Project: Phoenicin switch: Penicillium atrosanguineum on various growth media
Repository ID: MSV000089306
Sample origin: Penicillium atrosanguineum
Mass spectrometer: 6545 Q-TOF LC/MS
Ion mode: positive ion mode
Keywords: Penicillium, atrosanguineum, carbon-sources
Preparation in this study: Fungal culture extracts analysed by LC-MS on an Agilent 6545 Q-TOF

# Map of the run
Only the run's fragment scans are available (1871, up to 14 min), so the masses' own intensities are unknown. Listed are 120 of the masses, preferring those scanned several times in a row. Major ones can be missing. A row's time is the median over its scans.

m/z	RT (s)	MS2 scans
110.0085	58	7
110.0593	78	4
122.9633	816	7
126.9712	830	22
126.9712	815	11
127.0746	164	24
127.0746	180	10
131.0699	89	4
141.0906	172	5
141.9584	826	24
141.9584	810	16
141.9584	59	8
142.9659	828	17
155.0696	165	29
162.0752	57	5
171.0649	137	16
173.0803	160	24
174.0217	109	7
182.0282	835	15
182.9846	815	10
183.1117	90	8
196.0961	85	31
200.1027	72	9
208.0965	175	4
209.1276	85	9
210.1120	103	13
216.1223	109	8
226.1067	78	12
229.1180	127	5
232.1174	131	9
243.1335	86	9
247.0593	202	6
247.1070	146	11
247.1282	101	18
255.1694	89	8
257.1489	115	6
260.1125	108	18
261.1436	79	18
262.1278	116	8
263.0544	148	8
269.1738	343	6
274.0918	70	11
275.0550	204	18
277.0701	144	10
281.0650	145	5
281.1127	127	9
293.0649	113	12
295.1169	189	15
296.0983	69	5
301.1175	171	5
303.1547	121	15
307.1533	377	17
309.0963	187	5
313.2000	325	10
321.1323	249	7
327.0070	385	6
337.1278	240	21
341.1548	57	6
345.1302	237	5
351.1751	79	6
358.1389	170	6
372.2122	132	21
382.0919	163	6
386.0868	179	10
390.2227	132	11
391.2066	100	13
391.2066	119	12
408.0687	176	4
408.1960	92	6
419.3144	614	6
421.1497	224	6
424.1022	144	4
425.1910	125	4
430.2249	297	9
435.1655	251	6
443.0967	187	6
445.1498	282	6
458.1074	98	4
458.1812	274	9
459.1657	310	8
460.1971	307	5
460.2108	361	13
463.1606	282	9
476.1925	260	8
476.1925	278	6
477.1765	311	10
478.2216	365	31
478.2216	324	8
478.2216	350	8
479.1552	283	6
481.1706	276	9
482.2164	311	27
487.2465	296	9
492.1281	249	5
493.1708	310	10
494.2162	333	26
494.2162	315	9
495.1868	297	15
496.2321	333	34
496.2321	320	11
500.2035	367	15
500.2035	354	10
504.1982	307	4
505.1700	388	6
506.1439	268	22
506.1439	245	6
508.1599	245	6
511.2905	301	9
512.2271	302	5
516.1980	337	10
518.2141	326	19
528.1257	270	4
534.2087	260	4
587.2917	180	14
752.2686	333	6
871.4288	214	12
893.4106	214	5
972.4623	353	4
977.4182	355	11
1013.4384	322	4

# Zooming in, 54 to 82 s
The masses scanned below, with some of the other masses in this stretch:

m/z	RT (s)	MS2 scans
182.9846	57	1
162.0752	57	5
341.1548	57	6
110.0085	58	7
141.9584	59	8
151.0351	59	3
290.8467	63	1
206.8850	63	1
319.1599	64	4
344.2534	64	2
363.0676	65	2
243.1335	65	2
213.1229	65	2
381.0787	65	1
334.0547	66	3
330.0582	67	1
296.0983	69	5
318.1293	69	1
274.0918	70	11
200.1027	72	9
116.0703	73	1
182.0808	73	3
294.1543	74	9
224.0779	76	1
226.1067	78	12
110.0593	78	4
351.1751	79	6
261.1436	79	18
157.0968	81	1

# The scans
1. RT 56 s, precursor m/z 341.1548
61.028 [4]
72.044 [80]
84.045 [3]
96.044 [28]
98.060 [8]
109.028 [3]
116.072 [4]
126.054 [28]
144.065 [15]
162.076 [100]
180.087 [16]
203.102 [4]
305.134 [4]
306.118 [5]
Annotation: Likely formula C12H24N2O9 ([M+H]+, ion C12H25N2O9+).
Peak formulas, by exact mass: 306.118 C12H20NO8+ (H2O + NH3 lost); 203.102 C8H15N2O4+ (C4H10O5 lost); 180.087 C6H14NO5+ (C6H11NO4 lost); 162.076 C6H12NO4+ (C6H13NO5 lost); 144.065 C6H10NO3+ (C6H15NO6 lost); 126.054 C6H8NO2+; 98.060 C5H8NO+; 96.044 C5H6NO+; 72.044 C3H6NO+

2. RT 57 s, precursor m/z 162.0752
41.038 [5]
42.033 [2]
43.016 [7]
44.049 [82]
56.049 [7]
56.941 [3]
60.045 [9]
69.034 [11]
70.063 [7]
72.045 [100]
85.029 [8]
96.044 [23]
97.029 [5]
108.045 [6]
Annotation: Composition C6H12NO4+; not identified further. May be an in-source fragment.
Peak formulas, by exact mass: 97.029 C5H5O2+; 96.044 C5H6NO+; 85.029 C4H5O2+ (C2H7NO2 lost); 72.045 C3H6NO+ (C3H6O3 lost); 69.034 C4H5O+ (C2H7NO3 lost); 60.045 C2H6NO+ (C4H6O3 lost); 56.049 C3H6N+ (C3H6O4 lost); 44.049 C2H6N+ (C4H6O4 lost); 41.038 C3H5+ (C3H7NO4 lost)

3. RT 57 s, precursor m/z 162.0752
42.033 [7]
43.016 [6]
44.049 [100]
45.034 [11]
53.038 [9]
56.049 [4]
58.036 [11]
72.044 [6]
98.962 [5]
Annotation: Composition C6H12NO4+; not identified further. May be an in-source fragment.
Peak formulas, by exact mass: 72.044 C3H6NO+ (C3H6O3 lost); 56.049 C3H6N+ (C3H6O4 lost); 53.038 C4H5+ (C2H7NO4 lost); 45.034 C2H5O+ (C4H7NO3 lost); 44.049 C2H6N+ (C4H6O4 lost); 42.033 C2H4N+ (C4H8O4 lost)

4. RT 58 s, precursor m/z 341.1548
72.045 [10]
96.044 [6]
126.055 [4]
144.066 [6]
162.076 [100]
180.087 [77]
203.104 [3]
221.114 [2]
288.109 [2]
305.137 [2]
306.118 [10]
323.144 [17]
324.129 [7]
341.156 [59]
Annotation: C12H24N2O9, seen as [M+H]+. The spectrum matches Glycan Chitobiose, NC1C(OC2C(CO)OC(O)C(N)C2O)OC(CO)C(O)C1O (MSI level 2). Stereochemistry is not determined.
Peak formulas, by exact mass: 341.156 C12H25N2O9+ precursor; 324.129 C12H22NO9+ (NH3 lost); 323.144 C12H23N2O8+ (H2O lost); 306.118 C12H20NO8+ (H2O + NH3 lost); 288.109 C12H18NO7+ (2 H2O + NH3 lost); 221.114 C8H17N2O5+ (C4H8O4 lost); 180.087 C6H14NO5+ (C6H11NO4 lost); 162.076 C6H12NO4+ (C6H13NO5 lost); 144.066 C6H10NO3+ (C6H15NO6 lost); 126.055 C6H8NO2+

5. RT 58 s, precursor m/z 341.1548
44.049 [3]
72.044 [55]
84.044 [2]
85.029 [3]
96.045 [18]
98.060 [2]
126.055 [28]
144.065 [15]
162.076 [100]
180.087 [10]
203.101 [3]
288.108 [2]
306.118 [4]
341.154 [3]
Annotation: Likely formula C12H24N2O9 ([M+H]+, ion C12H25N2O9+).
Peak formulas, by exact mass: 341.154 C12H25N2O9+ precursor; 306.118 C12H20NO8+ (H2O + NH3 lost); 180.087 C6H14NO5+ (C6H11NO4 lost); 162.076 C6H12NO4+ (C6H13NO5 lost); 144.065 C6H10NO3+ (C6H15NO6 lost); 126.055 C6H8NO2+; 96.045 C5H6NO+; 72.044 C3H6NO+

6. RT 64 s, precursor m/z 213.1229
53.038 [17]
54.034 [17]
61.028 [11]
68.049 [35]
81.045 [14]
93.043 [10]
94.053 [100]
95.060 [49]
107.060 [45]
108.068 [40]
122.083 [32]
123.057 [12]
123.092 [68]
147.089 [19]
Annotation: Composition C10H17N2O3+; not identified further.
Peak formulas, by exact mass: 123.092 C7H11N2+ (C3H6O3 lost); 122.083 C7H10N2+•; 108.068 C6H8N2+•; 107.060 C6H7N2+ (C4H10O3 lost); 95.060 C5H7N2+ (C5H10O3 lost); 94.053 C5H6N2+•; 81.045 C4H5N2+ (C6H12O3 lost); 68.049 C4H6N+ (C6H11NO3 lost); 61.028 C2H5O2+ (C8H12N2O lost); 54.034 C3H4N+ (C7H13NO3 lost); 53.038 C4H5+ (C6H12N2O3 lost)

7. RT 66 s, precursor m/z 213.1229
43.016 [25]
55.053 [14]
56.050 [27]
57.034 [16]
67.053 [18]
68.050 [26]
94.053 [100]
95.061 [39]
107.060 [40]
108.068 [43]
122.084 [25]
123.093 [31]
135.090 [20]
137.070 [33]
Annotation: Likely formula C10H16N2O3 ([M+H]+, ion C10H17N2O3+).
Peak formulas, by exact mass: 137.070 C7H9N2O+ (C3H8O2 lost); 122.084 C7H10N2+•; 108.068 C6H8N2+•; 107.060 C6H7N2+ (C4H10O3 lost); 95.061 C5H7N2+ (C5H10O3 lost); 94.053 C5H6N2+•; 68.050 C4H6N+ (C6H11NO3 lost); 56.050 C3H6N+ (C7H11NO3 lost); 55.053 C4H7+ (C6H10N2O3 lost)
Possible structures for C10H16N2O3 [M+H]+ (probability): methyl 2-hydroxy-3-methyl-3-(1-methylpyrazol-3-yl)butanoate, COC(=O)C(O)C(C)(C)c1ccn(C)n1, p=7%; CCOC(=O)N1CCC=C(C=NOC)C1, p=4%; none of these, p=89%

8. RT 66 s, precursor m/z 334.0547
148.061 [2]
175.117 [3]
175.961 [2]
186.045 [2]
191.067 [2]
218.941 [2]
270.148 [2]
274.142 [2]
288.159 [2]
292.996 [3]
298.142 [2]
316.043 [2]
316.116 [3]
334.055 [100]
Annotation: Tentative composition C11H13KN5O5+. Another ion of the same compound would help confirm this.

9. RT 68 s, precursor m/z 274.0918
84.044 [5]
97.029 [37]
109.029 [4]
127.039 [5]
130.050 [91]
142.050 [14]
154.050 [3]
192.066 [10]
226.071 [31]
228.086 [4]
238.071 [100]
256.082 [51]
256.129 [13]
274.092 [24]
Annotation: Composition C11H16NO7+; not identified further. Class: Carboxylic acids and derivatives.
Peak formulas, by exact mass: 274.092 C11H16NO7+ precursor; 256.082 C11H14NO6+ (H2O lost); 238.071 C11H12NO5+ (2 H2O lost); 226.071 C10H12NO5+ (CH4O2 lost); 192.066 C10H10NO3+; 142.050 C6H8NO3+ (C5H8O4 lost); 130.050 C5H8NO3+ (C6H8O4 lost); 127.039 C6H7O3+ (C5H9NO4 lost); 97.029 C5H5O2+ (C6H11NO5 lost); 84.044 C4H6NO+ (C7H10O6 lost)
Possible structures for C11H17NO8 [M+H-H2O]+ (probability): N-Fructosyl pyroglutamate, O=C(O)C1CCC(=O)N1CC1(O)OC(CO)C(O)C1O, p=12%; O=C(O)C1CCC(=O)N1CC1(O)OCC(O)C(O)C1O, p=7%; O=C(CN1C(=O)CCC1C(=O)O)C(O)C(O)C(O)CO, p=4%; none of these, p=77%

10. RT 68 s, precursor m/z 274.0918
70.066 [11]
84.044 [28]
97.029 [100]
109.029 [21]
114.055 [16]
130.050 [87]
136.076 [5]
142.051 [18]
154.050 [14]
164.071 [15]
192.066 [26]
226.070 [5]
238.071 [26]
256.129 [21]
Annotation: Composition C11H16NO7+; not identified further. Class: Carboxylic acids and derivatives.
Peak formulas, by exact mass: 238.071 C11H12NO5+ (2 H2O lost); 226.070 C10H12NO5+ (CH4O2 lost); 192.066 C10H10NO3+; 164.071 C9H10NO2+ (C2H6O5 lost); 154.050 C7H8NO3+ (C4H8O4 lost); 142.051 C6H8NO3+ (C5H8O4 lost); 136.076 C8H10NO+ (C3H6O6 lost); 130.050 C5H8NO3+ (C6H8O4 lost); 114.055 C5H8NO2+ (C6H8O5 lost); 109.029 C6H5O2+ (C5H11NO5 lost); 97.029 C5H5O2+ (C6H11NO5 lost); 84.044 C4H6NO+ (C7H10O6 lost); 70.066 C4H8N+
Possible structures for C11H17NO8 [M+H-H2O]+ (probability): N-Fructosyl pyroglutamate, O=C(O)C1CCC(=O)N1CC1(O)OC(CO)C(O)C1O, p=12%; O=C(O)C1CCC(=O)N1CC1(O)OCC(O)C(O)C1O, p=7%; O=C(CN1C(=O)CCC1C(=O)O)C(O)C(O)C(O)CO, p=4%; none of these, p=77%

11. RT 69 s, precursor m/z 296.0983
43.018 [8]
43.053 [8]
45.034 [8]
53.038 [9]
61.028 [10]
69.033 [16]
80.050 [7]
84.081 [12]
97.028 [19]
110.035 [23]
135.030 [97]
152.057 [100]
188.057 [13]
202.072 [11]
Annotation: Likely formula C11H13N5O5 ([M+H]+, ion C11H14N5O5+).
Peak formulas, by exact mass: 188.057 C8H6N5O+ (C3H8O4 lost); 152.057 C5H6N5O+ (C6H8O4 lost); 135.030 C5H3N4O+ (C6H11NO4 lost); 110.035 C4H4N3O+ (C7H10N2O4 lost); 97.028 C5H5O2+ (C6H9N5O3 lost); 84.081 C5H10N+; 80.050 C5H6N+; 69.033 C4H5O+; 61.028 C2H5O2+; 53.038 C4H5+; 45.034 C2H5O+; 43.053 C3H7+; 43.018 C2H3O+

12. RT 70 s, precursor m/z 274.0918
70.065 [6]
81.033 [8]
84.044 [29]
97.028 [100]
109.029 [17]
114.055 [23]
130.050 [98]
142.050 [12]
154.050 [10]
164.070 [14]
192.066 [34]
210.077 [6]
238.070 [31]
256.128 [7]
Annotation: Composition C11H16NO7+; not identified further.
Peak formulas, by exact mass: 238.070 C11H12NO5+ (2 H2O lost); 192.066 C10H10NO3+; 164.070 C9H10NO2+ (C2H6O5 lost); 154.050 C7H8NO3+ (C4H8O4 lost); 142.050 C6H8NO3+ (C5H8O4 lost); 130.050 C5H8NO3+ (C6H8O4 lost); 114.055 C5H8NO2+ (C6H8O5 lost); 109.029 C6H5O2+ (C5H11NO5 lost); 97.028 C5H5O2+ (C6H11NO5 lost); 84.044 C4H6NO+ (C7H10O6 lost); 81.033 C5H5O+ (C6H11NO6 lost); 70.065 C4H8N+
Possible structures for C11H17NO8 [M+H-H2O]+ (probability): N-Fructosyl pyroglutamate, O=C(O)C1CCC(=O)N1CC1(O)OC(CO)C(O)C1O, p=12%; O=C(O)C1CCC(=O)N1CC1(O)OCC(O)C(O)C1O, p=7%; O=C(CN1C(=O)CCC1C(=O)O)C(O)C(O)C(O)CO, p=4%; none of these, p=77%

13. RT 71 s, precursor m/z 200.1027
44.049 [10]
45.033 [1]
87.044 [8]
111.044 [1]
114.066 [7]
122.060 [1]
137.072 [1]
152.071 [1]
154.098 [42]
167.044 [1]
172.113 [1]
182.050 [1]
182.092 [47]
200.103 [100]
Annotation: Likely formula C8H13N3O3 ([M+H]+, ion C8H14N3O3+).
Peak formulas, by exact mass: 200.103 C8H14N3O3+ precursor; 182.092 C8H12N3O2+ (H2O lost); 154.098 C7H12N3O+ (CH2O2 lost); 114.066 C4H8N3O+ (C4H6O2 lost); 87.044 C4H7O2+ (C4H7N3O lost); 44.049 C2H6N+ (C6H8N2O3 lost)
Possible structures for C8H13N3O3 [M+H]+ (probability): 4-(2-imino-3-methyl-5-oxoimidazolidin-1-yl)butanoic acid, CN1CC(=O)N(CCCC(=O)O)C1=N, p=20%; CN1CC(=O)NC1=NCCCC(=O)O (in silico), p=3%; none of these, p=77%

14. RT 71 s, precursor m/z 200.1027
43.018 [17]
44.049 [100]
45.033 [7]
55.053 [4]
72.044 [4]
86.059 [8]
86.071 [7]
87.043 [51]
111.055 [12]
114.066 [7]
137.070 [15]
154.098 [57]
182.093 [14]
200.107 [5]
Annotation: Tentative composition C8H14N3O3+.
Peak formulas, by exact mass: 182.093 C8H12N3O2+ (H2O lost); 154.098 C7H12N3O+ (CH2O2 lost); 137.070 C7H9N2O+ (CH5NO2 lost); 114.066 C4H8N3O+ (C4H6O2 lost); 111.055 C5H7N2O+ (C3H7NO2 lost); 87.043 C4H7O2+ (C4H7N3O lost); 86.071 C3H8N3+ (C5H6O3 lost); 86.059 C4H8NO+ (C4H6N2O2 lost); 55.053 C4H7+ (C4H7N3O3 lost); 45.033 C2H5O+ (C6H9N3O2 lost); 44.049 C2H6N+ (C6H8N2O3 lost); 43.018 C2H3O+ (C6H11N3O2 lost)

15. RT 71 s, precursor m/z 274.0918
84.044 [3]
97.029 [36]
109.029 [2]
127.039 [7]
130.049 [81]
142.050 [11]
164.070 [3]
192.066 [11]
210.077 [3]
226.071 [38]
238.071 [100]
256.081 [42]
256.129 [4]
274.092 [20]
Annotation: Composition C11H16NO7+; not identified further.
Peak formulas, by exact mass: 274.092 C11H16NO7+ precursor; 256.081 C11H14NO6+ (H2O lost); 238.071 C11H12NO5+ (2 H2O lost); 226.071 C10H12NO5+ (CH4O2 lost); 192.066 C10H10NO3+; 142.050 C6H8NO3+ (C5H8O4 lost); 130.049 C5H8NO3+ (C6H8O4 lost); 127.039 C6H7O3+ (C5H9NO4 lost); 97.029 C5H5O2+ (C6H11NO5 lost)
Possible structures for C11H17NO8 [M+H-H2O]+ (probability): N-Fructosyl pyroglutamate, O=C(O)C1CCC(=O)N1CC1(O)OC(CO)C(O)C1O, p=12%; O=C(O)C1CCC(=O)N1CC1(O)OCC(O)C(O)C1O, p=7%; O=C(CN1C(=O)CCC1C(=O)O)C(O)C(O)C(O)CO, p=4%; none of these, p=77%

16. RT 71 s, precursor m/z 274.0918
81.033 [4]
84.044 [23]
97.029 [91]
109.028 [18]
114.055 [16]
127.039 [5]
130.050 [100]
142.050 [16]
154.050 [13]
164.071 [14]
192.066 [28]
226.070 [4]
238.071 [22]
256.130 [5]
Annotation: Composition C11H16NO7+; not identified further.
Peak formulas, by exact mass: 238.071 C11H12NO5+ (2 H2O lost); 226.070 C10H12NO5+ (CH4O2 lost); 192.066 C10H10NO3+; 164.071 C9H10NO2+ (C2H6O5 lost); 154.050 C7H8NO3+ (C4H8O4 lost); 142.050 C6H8NO3+ (C5H8O4 lost); 130.050 C5H8NO3+ (C6H8O4 lost); 127.039 C6H7O3+ (C5H9NO4 lost); 114.055 C5H8NO2+ (C6H8O5 lost); 109.028 C6H5O2+ (C5H11NO5 lost); 97.029 C5H5O2+ (C6H11NO5 lost); 84.044 C4H6NO+ (C7H10O6 lost)
Possible structures for C11H17NO8 [M+H-H2O]+ (probability): N-Fructosyl pyroglutamate, O=C(O)C1CCC(=O)N1CC1(O)OC(CO)C(O)C1O, p=12%; O=C(O)C1CCC(=O)N1CC1(O)OCC(O)C(O)C1O, p=7%; O=C(CN1C(=O)CCC1C(=O)O)C(O)C(O)C(O)CO, p=4%; none of these, p=77%

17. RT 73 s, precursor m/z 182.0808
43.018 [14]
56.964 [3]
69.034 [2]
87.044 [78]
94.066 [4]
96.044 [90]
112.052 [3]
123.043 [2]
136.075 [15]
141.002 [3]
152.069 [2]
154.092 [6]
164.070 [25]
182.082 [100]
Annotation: Likely formula C9H11NO3 ([M+H]+, ion C9H12NO3+).
Peak formulas, by exact mass: 182.082 C9H12NO3+ precursor; 164.070 C9H10NO2+ (H2O lost); 136.075 C8H10NO+ (CH2O2 lost); 96.044 C5H6NO+ (C4H6O2 lost); 94.066 C6H8N+ (C3H4O3 lost); 87.044 C4H7O2+ (C5H5NO lost); 43.018 C2H3O+ (C7H9NO2 lost)

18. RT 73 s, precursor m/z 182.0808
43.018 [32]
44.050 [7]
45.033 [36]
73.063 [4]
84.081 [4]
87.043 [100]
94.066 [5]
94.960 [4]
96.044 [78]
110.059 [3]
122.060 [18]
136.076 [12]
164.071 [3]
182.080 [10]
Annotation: Likely formula C9H12NO3 ([M]+, ion C9H12NO3+).
Peak formulas, by exact mass: 182.080 C9H12NO3+ precursor; 136.076 C8H10NO+ (CH2O2 lost); 122.060 C7H8NO+ (C2H4O2 lost); 96.044 C5H6NO+ (C4H6O2 lost); 94.066 C6H8N+ (C3H4O3 lost); 87.043 C4H7O2+ (C5H5NO lost); 84.081 C5H10N+ (C4H2O3 lost); 45.033 C2H5O+ (C7H7NO2 lost); 44.050 C2H6N+ (C7H6O3 lost); 43.018 C2H3O+ (C7H9NO2 lost)
Possible structures for C9H12NO3 [M]+ (probability): O=C(O)CCC[n+]1cccc(O)c1 (in silico), p=20%; none of these, p=80%

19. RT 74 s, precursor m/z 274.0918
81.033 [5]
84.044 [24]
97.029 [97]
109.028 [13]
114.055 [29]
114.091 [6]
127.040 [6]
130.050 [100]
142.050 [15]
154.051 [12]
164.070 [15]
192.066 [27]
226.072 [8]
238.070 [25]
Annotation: Composition C11H16NO7+; not identified further.
Peak formulas, by exact mass: 238.070 C11H12NO5+ (2 H2O lost); 226.072 C10H12NO5+ (CH4O2 lost); 192.066 C10H10NO3+; 164.070 C9H10NO2+ (C2H6O5 lost); 154.051 C7H8NO3+ (C4H8O4 lost); 142.050 C6H8NO3+ (C5H8O4 lost); 130.050 C5H8NO3+ (C6H8O4 lost); 127.040 C6H7O3+ (C5H9NO4 lost); 114.091 C6H12NO+ (C5H4O6 lost); 114.055 C5H8NO2+ (C6H8O5 lost); 109.028 C6H5O2+ (C5H11NO5 lost); 97.029 C5H5O2+ (C6H11NO5 lost); 84.044 C4H6NO+ (C7H10O6 lost); 81.033 C5H5O+ (C6H11NO6 lost)
Possible structures for C11H17NO8 [M+H-H2O]+ (probability): N-Fructosyl pyroglutamate, O=C(O)C1CCC(=O)N1CC1(O)OC(CO)C(O)C1O, p=12%; O=C(O)C1CCC(=O)N1CC1(O)OCC(O)C(O)C1O, p=7%; O=C(CN1C(=O)CCC1C(=O)O)C(O)C(O)C(O)CO, p=4%; none of these, p=77%

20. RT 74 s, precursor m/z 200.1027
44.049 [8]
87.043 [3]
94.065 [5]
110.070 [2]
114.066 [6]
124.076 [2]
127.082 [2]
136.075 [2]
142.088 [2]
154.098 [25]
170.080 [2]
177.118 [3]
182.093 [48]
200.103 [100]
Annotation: Likely formula C8H13N3O3 ([M+H]+, ion C8H14N3O3+).
Peak formulas, by exact mass: 200.103 C8H14N3O3+ precursor; 182.093 C8H12N3O2+ (H2O lost); 154.098 C7H12N3O+ (CH2O2 lost); 124.076 C7H10NO+ (CH4N2O2 lost); 114.066 C4H8N3O+ (C4H6O2 lost); 94.065 C6H8N+ (C2H6N2O3 lost); 87.043 C4H7O2+ (C4H7N3O lost); 44.049 C2H6N+ (C6H8N2O3 lost)
Possible structures for C8H13N3O3 [M+H]+ (probability): 4-(2-imino-3-methyl-5-oxoimidazolidin-1-yl)butanoic acid, CN1CC(=O)N(CCCC(=O)O)C1=N, p=19%; CN1CC(=O)NC1=NCCCC(=O)O (in silico), p=3%; none of these, p=78%

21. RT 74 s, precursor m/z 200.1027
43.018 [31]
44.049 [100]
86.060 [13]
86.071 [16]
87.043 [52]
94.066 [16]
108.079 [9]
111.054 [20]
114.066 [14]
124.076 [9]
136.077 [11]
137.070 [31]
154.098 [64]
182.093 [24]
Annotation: Tentative composition C8H14N3O3+.
Peak formulas, by exact mass: 182.093 C8H12N3O2+ (H2O lost); 154.098 C7H12N3O+ (CH2O2 lost); 137.070 C7H9N2O+ (CH5NO2 lost); 124.076 C7H10NO+ (CH4N2O2 lost); 114.066 C4H8N3O+ (C4H6O2 lost); 111.054 C5H7N2O+ (C3H7NO2 lost); 94.066 C6H8N+ (C2H6N2O3 lost); 87.043 C4H7O2+ (C4H7N3O lost); 86.071 C3H8N3+ (C5H6O3 lost); 86.060 C4H8NO+ (C4H6N2O2 lost); 44.049 C2H6N+ (C6H8N2O3 lost); 43.018 C2H3O+ (C6H11N3O2 lost)

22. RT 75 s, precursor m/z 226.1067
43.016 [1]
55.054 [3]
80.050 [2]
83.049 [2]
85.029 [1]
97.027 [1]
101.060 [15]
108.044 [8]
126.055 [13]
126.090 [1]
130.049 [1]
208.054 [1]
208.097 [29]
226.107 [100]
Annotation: Likely formula C11H15NO4 ([M+H]+, ion C11H16NO4+).
Peak formulas, by exact mass: 226.107 C11H16NO4+ precursor; 208.097 C11H14NO3+ (H2O lost); 126.055 C6H8NO2+ (C5H8O2 lost); 108.044 C6H6NO+ (C5H10O3 lost); 101.060 C5H9O2+ (C6H7NO2 lost); 97.027 C5H5O2+ (C6H11NO2 lost); 85.029 C4H5O2+ (C7H11NO2 lost); 83.049 C5H7O+ (C6H9NO3 lost); 80.050 C5H6N+ (C6H10O4 lost); 55.054 C4H7+ (C7H9NO4 lost)

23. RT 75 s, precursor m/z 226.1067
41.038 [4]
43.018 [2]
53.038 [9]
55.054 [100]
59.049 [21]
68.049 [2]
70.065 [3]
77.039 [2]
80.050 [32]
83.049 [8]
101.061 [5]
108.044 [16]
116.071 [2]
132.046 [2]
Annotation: Likely formula C11H15NO4 ([M+H]+, ion C11H16NO4+).
Peak formulas, by exact mass: 108.044 C6H6NO+ (C5H10O3 lost); 83.049 C5H7O+ (C6H9NO3 lost); 80.050 C5H6N+ (C6H10O4 lost); 59.049 C3H7O+ (C8H9NO3 lost); 55.054 C4H7+ (C7H9NO4 lost); 53.038 C4H5+ (C7H11NO4 lost)

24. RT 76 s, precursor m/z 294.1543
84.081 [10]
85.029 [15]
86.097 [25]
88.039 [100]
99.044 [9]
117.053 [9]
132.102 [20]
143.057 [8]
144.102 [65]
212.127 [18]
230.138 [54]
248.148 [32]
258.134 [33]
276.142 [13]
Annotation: Likely formula C12H23NO7 ([M+H]+, ion C12H24NO7+).
Peak formulas, by exact mass: 276.142 C12H22NO6+ (H2O lost); 258.134 C12H20NO5+ (2 H2O lost); 248.148 C11H22NO5+ (CH2O2 lost); 230.138 C11H20NO4+ (CH2O2 + H2O lost); 212.127 C11H18NO3+; 144.102 C7H14NO2+ (C5H10O5 lost); 132.102 C6H14NO2+ (C6H10O5 lost); 99.044 C5H7O2+ (C7H17NO5 lost); 88.039 C3H6NO2+; 86.097 C5H12N+; 85.029 C4H5O2+; 84.081 C5H10N+

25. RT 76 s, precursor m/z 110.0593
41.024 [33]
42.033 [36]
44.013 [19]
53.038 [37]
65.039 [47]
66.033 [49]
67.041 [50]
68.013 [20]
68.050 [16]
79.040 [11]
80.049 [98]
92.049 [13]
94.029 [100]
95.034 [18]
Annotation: Composition C6H8NO+; not identified further.
Peak formulas, by exact mass: 94.029 C5H4NO+ (CH4 lost); 92.049 C6H6N+ (H2O lost); 80.049 C5H6N+ (CH2O lost); 68.050 C4H6N+ (C2H2O lost); 68.013 C3H2NO+ (C3H6 lost); 66.033 C4H4N+ (C2H4O lost); 65.039 C5H5+ (CH3NO lost); 53.038 C4H5+ (C2H3NO lost); 44.013 CH2NO+ (C5H6 lost); 42.033 C2H4N+ (C4H4O lost)

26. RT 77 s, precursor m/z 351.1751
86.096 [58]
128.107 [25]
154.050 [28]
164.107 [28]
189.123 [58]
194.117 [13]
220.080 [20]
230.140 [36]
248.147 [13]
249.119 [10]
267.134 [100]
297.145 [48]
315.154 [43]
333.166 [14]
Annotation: Likely formula C14H26N2O8 ([M+H]+, ion C14H27N2O8+).
Peak formulas, by exact mass: 333.166 C14H25N2O7+ (H2O lost); 315.154 C14H23N2O6+ (2 H2O lost); 297.145 C14H21N2O5+ (3 H2O lost); 267.134 C13H19N2O4+; 248.147 C11H22NO5+ (C3H5NO3 lost); 220.080 C8H14NO6+ (C6H13NO2 lost); 194.117 C11H16NO2+; 189.123 C8H17N2O3+ (C6H10O5 lost); 164.107 C10H14NO+; 154.050 C7H8NO3+; 128.107 C7H14NO+; 86.096 C5H12N+
Possible structures for C14H26N2O8 [M+H]+ (probability): CC(C)CC(NCC(=O)C(O)C(O)C(O)CO)C(=O)NCC(=O)O (in silico), p=10%; CC(C)CC(NC(C=O)C(O)C(O)C(O)CO)C(=O)NCC(=O)O (in silico), p=3%; none of these, p=87%

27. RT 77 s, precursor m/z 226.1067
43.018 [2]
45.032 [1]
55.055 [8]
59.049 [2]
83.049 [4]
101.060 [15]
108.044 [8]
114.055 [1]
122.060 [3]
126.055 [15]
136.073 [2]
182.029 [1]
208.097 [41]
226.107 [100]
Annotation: Likely formula C11H15NO4 ([M+H]+, ion C11H16NO4+).
Peak formulas, by exact mass: 226.107 C11H16NO4+ precursor; 208.097 C11H14NO3+ (H2O lost); 126.055 C6H8NO2+ (C5H8O2 lost); 122.060 C7H8NO+ (C4H8O3 lost); 108.044 C6H6NO+ (C5H10O3 lost); 101.060 C5H9O2+ (C6H7NO2 lost); 83.049 C5H7O+ (C6H9NO3 lost); 59.049 C3H7O+ (C8H9NO3 lost); 55.055 C4H7+ (C7H9NO4 lost); 43.018 C2H3O+ (C9H13NO3 lost)

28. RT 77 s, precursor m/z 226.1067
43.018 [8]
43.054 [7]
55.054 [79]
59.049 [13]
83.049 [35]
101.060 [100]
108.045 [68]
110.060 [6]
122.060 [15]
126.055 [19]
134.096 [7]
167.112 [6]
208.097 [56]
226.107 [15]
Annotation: Likely formula C11H15NO4 ([M+H]+, ion C11H16NO4+).
Peak formulas, by exact mass: 226.107 C11H16NO4+ precursor; 208.097 C11H14NO3+ (H2O lost); 134.096 C9H12N+ (C2H4O4 lost); 126.055 C6H8NO2+ (C5H8O2 lost); 122.060 C7H8NO+ (C4H8O3 lost); 110.060 C6H8NO+ (C5H8O3 lost); 108.045 C6H6NO+ (C5H10O3 lost); 101.060 C5H9O2+ (C6H7NO2 lost); 83.049 C5H7O+ (C6H9NO3 lost); 59.049 C3H7O+ (C8H9NO3 lost); 55.054 C4H7+ (C7H9NO4 lost); 43.054 C3H7+ (C8H9NO4 lost); 43.018 C2H3O+ (C9H13NO3 lost)

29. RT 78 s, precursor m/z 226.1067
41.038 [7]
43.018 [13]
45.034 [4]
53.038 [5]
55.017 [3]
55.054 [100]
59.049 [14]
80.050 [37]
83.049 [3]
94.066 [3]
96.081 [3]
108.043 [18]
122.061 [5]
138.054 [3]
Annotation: Likely formula C11H15NO4 ([M+H]+, ion C11H16NO4+).
Peak formulas, by exact mass: 108.043 C6H6NO+ (C5H10O3 lost); 80.050 C5H6N+ (C6H10O4 lost); 59.049 C3H7O+ (C8H9NO3 lost); 55.054 C4H7+ (C7H9NO4 lost); 53.038 C4H5+ (C7H11NO4 lost); 43.018 C2H3O+ (C9H13NO3 lost); 41.038 C3H5+ (C8H11NO4 lost)

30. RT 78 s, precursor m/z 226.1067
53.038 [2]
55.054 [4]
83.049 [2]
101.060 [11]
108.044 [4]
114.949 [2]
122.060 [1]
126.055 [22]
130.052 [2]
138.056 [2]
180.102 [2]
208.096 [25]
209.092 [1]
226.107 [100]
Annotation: Likely formula C11H15NO4 ([M+H]+, ion C11H16NO4+).
Peak formulas, by exact mass: 226.107 C11H16NO4+ precursor; 208.096 C11H14NO3+ (H2O lost); 180.102 C10H14NO2+ (CH2O2 lost); 126.055 C6H8NO2+ (C5H8O2 lost); 122.060 C7H8NO+ (C4H8O3 lost); 108.044 C6H6NO+ (C5H10O3 lost); 101.060 C5H9O2+ (C6H7NO2 lost); 83.049 C5H7O+ (C6H9NO3 lost); 55.054 C4H7+ (C7H9NO4 lost); 53.038 C4H5+ (C7H11NO4 lost)

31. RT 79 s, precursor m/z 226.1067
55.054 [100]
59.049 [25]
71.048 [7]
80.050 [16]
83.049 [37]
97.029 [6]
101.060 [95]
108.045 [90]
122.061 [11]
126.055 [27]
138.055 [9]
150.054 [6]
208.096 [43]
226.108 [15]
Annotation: Likely formula C11H15NO4 ([M+H]+, ion C11H16NO4+).
Peak formulas, by exact mass: 226.108 C11H16NO4+ precursor; 208.096 C11H14NO3+ (H2O lost); 150.054 C8H8NO2+ (C3H8O2 lost); 138.055 C7H8NO2+ (C4H8O2 lost); 126.055 C6H8NO2+ (C5H8O2 lost); 122.061 C7H8NO+ (C4H8O3 lost); 108.045 C6H6NO+ (C5H10O3 lost); 101.060 C5H9O2+ (C6H7NO2 lost); 97.029 C5H5O2+ (C6H11NO2 lost); 83.049 C5H7O+ (C6H9NO3 lost); 80.050 C5H6N+ (C6H10O4 lost); 59.049 C3H7O+ (C8H9NO3 lost); 55.054 C4H7+ (C7H9NO4 lost)

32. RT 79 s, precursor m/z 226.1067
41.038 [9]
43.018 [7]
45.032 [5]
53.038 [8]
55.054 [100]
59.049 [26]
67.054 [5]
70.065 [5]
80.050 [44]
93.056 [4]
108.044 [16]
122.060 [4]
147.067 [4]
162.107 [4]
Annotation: Likely formula C11H15NO4 ([M+H]+, ion C11H16NO4+).
Peak formulas, by exact mass: 122.060 C7H8NO+ (C4H8O3 lost); 108.044 C6H6NO+ (C5H10O3 lost); 80.050 C5H6N+ (C6H10O4 lost); 70.065 C4H8N+ (C7H8O4 lost); 67.054 C5H7+ (C6H9NO4 lost); 59.049 C3H7O+ (C8H9NO3 lost); 55.054 C4H7+ (C7H9NO4 lost); 53.038 C4H5+ (C7H11NO4 lost); 43.018 C2H3O+ (C9H13NO3 lost); 41.038 C3H5+ (C8H11NO4 lost)

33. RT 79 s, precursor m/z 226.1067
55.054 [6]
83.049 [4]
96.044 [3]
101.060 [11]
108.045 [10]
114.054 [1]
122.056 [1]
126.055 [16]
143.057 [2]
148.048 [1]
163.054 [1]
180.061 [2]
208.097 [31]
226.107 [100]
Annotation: Likely formula C11H15NO4 ([M+H]+, ion C11H16NO4+).
Peak formulas, by exact mass: 226.107 C11H16NO4+ precursor; 208.097 C11H14NO3+ (H2O lost); 126.055 C6H8NO2+ (C5H8O2 lost); 108.045 C6H6NO+ (C5H10O3 lost); 101.060 C5H9O2+ (C6H7NO2 lost); 96.044 C5H6NO+ (C6H10O3 lost); 83.049 C5H7O+ (C6H9NO3 lost); 55.054 C4H7+ (C7H9NO4 lost)

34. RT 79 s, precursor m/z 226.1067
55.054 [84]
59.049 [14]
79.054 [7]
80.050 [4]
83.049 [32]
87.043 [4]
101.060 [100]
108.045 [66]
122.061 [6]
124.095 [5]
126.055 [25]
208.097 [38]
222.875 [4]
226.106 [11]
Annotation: Likely formula C11H15NO4 ([M+H]+, ion C11H16NO4+).
Peak formulas, by exact mass: 226.106 C11H16NO4+ precursor; 208.097 C11H14NO3+ (H2O lost); 126.055 C6H8NO2+ (C5H8O2 lost); 108.045 C6H6NO+ (C5H10O3 lost); 101.060 C5H9O2+ (C6H7NO2 lost); 83.049 C5H7O+ (C6H9NO3 lost); 80.050 C5H6N+ (C6H10O4 lost); 79.054 C6H7+ (C5H9NO4 lost); 59.049 C3H7O+ (C8H9NO3 lost); 55.054 C4H7+ (C7H9NO4 lost)

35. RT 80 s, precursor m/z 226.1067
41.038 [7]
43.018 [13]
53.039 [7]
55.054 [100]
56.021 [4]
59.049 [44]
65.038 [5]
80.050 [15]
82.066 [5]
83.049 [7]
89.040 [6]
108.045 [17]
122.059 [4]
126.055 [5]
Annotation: Likely formula C11H15NO4 ([M+H]+, ion C11H16NO4+).
Peak formulas, by exact mass: 126.055 C6H8NO2+ (C5H8O2 lost); 122.059 C7H8NO+ (C4H8O3 lost); 108.045 C6H6NO+ (C5H10O3 lost); 83.049 C5H7O+ (C6H9NO3 lost); 82.066 C5H8N+ (C6H8O4 lost); 80.050 C5H6N+ (C6H10O4 lost); 65.038 C5H5+ (C6H11NO4 lost); 59.049 C3H7O+ (C8H9NO3 lost); 55.054 C4H7+ (C7H9NO4 lost); 53.039 C4H5+ (C7H11NO4 lost); 43.018 C2H3O+ (C9H13NO3 lost); 41.038 C3H5+ (C8H11NO4 lost)

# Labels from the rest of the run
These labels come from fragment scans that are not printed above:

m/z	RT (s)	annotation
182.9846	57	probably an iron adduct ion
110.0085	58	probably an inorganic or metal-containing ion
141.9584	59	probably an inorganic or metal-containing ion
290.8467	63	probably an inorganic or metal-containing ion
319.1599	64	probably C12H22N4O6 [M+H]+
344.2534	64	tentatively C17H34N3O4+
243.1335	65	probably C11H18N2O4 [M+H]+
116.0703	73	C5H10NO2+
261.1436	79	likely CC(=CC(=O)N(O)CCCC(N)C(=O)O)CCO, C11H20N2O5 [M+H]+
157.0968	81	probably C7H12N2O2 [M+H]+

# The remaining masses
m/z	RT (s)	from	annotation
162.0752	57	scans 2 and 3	C6H12NO4+
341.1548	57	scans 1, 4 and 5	putatively Glycan Chitobiose, C12H24N2O9 [M+H]+
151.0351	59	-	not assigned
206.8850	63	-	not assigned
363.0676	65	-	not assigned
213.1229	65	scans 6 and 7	probably C10H16N2O3 [M+H]+
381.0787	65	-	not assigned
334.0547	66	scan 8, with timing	probably [M+K]+ of the molecule that gives 296.0983 (C11H13N5O5)
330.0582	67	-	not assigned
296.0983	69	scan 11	probably C11H13N5O5 [M+H]+
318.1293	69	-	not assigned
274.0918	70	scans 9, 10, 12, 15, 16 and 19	C11H16NO7+
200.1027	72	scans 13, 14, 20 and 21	probably C8H13N3O3 [M+H]+
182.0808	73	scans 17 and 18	probably C9H11NO3 [M+H]+
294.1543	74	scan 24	probably C12H23NO7 [M+H]+
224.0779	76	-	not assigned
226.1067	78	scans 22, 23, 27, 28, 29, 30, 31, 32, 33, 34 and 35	probably C11H15NO4 [M+H]+
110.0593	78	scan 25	C6H8NO+
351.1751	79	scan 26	probably C14H26N2O8 [M+H]+

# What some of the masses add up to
- At 69 s, 2 masses probably come from one molecule, C11H13N5O5: 296.0983 [M+H]+ and 334.0547 [M+K]+.